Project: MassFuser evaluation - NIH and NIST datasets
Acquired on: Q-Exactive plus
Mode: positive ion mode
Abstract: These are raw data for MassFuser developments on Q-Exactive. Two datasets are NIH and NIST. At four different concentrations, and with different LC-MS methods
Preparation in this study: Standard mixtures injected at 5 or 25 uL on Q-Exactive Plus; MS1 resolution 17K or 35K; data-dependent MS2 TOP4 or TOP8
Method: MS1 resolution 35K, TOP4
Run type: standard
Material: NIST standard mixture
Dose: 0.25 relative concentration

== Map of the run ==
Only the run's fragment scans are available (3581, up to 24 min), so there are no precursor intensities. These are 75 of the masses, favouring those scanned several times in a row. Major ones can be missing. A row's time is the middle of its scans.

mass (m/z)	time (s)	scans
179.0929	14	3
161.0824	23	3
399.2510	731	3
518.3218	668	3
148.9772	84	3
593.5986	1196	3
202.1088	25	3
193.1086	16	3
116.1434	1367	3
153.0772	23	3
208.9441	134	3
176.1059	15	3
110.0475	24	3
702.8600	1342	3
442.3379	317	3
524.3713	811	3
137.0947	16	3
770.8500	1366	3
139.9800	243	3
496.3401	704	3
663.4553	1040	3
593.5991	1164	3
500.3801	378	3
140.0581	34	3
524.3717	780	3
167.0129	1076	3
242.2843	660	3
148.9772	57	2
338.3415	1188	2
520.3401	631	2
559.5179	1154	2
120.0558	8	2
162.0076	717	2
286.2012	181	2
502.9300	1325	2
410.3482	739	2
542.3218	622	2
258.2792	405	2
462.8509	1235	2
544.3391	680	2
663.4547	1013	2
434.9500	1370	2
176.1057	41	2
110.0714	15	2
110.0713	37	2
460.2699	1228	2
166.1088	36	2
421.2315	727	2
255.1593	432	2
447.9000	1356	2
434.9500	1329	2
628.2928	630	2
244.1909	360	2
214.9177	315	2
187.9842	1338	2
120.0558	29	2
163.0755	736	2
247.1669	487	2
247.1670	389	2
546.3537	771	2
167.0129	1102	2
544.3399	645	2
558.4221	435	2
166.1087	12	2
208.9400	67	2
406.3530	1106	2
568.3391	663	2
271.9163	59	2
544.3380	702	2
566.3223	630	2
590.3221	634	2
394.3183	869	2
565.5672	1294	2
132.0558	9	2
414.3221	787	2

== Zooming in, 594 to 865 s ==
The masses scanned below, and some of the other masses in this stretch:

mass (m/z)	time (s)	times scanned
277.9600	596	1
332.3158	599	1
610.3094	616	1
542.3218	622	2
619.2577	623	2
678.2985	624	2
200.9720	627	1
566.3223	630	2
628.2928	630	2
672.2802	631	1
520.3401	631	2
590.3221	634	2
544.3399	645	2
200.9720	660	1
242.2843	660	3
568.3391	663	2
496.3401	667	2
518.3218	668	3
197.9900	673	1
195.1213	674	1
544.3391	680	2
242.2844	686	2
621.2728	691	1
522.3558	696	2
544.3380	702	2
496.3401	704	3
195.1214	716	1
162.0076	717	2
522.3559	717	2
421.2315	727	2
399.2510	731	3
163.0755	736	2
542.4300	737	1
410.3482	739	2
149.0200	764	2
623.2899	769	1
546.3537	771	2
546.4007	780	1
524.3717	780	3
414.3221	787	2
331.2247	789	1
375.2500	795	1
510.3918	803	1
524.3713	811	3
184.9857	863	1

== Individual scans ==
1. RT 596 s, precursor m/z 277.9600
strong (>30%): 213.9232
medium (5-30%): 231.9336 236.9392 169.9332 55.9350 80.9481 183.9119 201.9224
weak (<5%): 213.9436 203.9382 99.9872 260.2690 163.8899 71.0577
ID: Reads as inorganic or metal-containing ion. Estimated probability 0.80.

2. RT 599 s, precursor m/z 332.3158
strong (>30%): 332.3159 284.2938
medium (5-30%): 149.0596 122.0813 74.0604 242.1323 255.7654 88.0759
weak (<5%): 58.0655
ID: Tentative composition C19H42NO3+.

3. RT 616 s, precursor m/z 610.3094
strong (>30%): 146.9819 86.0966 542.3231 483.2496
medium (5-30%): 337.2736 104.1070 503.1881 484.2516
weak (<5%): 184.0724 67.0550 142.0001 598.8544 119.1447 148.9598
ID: Unassigned.

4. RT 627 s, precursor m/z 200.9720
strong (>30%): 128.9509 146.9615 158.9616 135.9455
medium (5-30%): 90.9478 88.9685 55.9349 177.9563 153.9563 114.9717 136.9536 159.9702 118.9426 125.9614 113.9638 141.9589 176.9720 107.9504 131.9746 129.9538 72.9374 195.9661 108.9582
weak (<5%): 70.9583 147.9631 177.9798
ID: Mass differences fit C2H2O to 158.9616, C3H2O3 to 114.9717.

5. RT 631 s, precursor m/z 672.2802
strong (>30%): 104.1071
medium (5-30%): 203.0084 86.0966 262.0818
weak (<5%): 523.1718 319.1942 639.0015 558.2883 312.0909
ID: Not annotated.

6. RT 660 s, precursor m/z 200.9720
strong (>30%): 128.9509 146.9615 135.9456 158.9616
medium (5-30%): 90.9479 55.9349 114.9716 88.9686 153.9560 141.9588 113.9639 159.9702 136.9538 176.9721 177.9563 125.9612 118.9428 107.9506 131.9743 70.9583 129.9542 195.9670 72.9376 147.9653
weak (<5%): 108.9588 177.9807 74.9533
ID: Mass differences fit C2H2O to 158.9616, C3H2O3 to 114.9716.

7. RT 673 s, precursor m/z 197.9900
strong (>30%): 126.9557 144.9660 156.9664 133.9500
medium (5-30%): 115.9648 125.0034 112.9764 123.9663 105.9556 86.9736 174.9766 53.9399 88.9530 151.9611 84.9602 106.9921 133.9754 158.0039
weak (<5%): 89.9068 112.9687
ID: Reads as inorganic or metal-containing ion. Estimated probability 0.80.

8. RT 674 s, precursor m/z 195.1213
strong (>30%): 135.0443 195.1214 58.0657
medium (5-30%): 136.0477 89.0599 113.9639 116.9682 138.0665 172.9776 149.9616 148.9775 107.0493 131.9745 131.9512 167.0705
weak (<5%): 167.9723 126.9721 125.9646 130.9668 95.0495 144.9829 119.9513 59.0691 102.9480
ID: [M]+ of C11H16NO2; best candidate, uncertain: (4-carboxyphenyl)methyl-trimethylazanium, C[N+](C)(C)Cc1ccc(C(=O)O)cc1. What was isolated is the M+1 isotope of that ion. Estimated probability 0.50.

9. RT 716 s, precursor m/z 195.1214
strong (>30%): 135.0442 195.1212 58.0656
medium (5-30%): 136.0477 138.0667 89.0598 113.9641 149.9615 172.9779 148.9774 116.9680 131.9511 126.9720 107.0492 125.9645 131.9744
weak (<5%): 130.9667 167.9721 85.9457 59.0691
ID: C11H16NO2+; most likely C11H16NO2 as [M]+. No structure assigned. What was isolated is the M+1 isotope of that ion. Estimated probability 0.74.

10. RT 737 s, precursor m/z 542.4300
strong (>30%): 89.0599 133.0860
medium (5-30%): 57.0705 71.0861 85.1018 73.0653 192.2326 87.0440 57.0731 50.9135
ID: Not annotated.

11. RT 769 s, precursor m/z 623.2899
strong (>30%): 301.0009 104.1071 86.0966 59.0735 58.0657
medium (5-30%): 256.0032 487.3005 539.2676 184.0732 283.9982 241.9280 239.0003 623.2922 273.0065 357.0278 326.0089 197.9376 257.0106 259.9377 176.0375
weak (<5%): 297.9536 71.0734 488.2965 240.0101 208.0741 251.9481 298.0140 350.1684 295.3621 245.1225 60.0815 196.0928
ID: No confident match or formula.

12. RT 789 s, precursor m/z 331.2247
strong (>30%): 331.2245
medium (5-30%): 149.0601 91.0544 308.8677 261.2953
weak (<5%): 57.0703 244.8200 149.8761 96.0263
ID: Not annotated.

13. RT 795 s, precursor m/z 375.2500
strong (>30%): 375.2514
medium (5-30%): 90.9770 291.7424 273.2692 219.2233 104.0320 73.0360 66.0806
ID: Tentative composition C21H36NaO4+. This ion alone may not settle the call.

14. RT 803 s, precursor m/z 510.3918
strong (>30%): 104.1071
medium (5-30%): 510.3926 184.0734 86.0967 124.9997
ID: Likely the lipid LPC O-18:0 (C26H56NO6P, [M+H]+). Estimated probability 0.76.
Annotated peaks:
  510.3926 precursor
  184.0734 C5H15NO4P+
  124.9997 C2H6O4P+
  104.1071 C5H14NO+
  86.0967 C5H12N+

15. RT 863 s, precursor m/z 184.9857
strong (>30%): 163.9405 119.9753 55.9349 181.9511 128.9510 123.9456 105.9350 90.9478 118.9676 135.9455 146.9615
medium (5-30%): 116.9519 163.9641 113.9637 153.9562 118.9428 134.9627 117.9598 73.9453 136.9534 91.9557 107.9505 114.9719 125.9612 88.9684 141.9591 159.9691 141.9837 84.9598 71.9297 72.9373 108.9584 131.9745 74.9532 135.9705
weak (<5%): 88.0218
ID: Reads as inorganic or metal-containing ion. Estimated probability 0.80.

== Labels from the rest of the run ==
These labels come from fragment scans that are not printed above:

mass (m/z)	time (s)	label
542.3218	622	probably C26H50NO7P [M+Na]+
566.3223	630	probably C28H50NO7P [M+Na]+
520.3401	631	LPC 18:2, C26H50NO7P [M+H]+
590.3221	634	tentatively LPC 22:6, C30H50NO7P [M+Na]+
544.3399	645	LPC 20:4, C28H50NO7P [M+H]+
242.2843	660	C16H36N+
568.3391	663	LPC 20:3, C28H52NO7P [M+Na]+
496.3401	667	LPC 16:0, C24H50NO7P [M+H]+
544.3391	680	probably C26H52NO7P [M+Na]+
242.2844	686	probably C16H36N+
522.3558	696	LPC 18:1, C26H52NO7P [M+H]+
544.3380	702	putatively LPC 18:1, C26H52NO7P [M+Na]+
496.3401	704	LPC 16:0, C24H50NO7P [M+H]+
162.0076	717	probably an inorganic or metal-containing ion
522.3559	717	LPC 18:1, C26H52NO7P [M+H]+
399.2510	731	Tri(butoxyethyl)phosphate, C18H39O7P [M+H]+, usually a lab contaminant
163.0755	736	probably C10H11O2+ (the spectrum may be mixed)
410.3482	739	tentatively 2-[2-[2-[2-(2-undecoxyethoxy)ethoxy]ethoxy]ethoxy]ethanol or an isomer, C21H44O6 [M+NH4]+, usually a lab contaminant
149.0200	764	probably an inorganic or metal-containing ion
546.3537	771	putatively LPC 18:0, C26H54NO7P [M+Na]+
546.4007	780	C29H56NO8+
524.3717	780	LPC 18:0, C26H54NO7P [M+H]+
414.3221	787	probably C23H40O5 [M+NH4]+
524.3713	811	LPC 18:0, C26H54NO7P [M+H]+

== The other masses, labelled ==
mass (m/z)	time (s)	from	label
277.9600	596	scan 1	probably an inorganic or metal-containing ion
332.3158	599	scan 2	tentatively C19H42NO3+
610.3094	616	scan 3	not assigned
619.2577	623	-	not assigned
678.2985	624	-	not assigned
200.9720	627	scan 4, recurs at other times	not assigned (perhaps background, or a peak's tail)
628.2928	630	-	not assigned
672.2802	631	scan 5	not assigned
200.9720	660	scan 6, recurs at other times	not assigned (perhaps background, or a peak's tail)
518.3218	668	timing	probably [M+Na]+ of the molecule that gives 496.3401 (LPC 16:0)
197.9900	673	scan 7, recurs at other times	probably an inorganic or metal-containing ion (perhaps background, or a peak's tail)
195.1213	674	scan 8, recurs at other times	perhaps an isotope peak of C11H16NO2+ (perhaps background, or a peak's tail)
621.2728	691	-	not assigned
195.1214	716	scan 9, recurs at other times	perhaps an isotope peak of C11H16NO2+ (perhaps background, or a peak's tail)
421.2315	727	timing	probably [M+Na]+ of the molecule that gives 399.2510 (Tri(butoxyethyl)phosphate), usually a lab contaminant
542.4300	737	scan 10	not assigned
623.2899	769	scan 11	not assigned
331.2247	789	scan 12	not assigned
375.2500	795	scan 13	tentatively C21H36NaO4+
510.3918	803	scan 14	likely LPC O-18:0, C26H56NO6P [M+H]+
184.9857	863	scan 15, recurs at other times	probably an inorganic or metal-containing ion (perhaps background, or a peak's tail)

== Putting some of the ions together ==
- At 667 s, 2 masses probably come from one molecule, LPC 16:0 (C24H50NO7P): 496.3401 [M+H]+ and 518.3218 [M+Na]+.
- At 731 s, 2 masses probably come from one molecule, Tri(butoxyethyl)phosphate (C18H39O7P), usually a lab contaminant: 399.2510 [M+H]+ and 421.2315 [M+Na]+.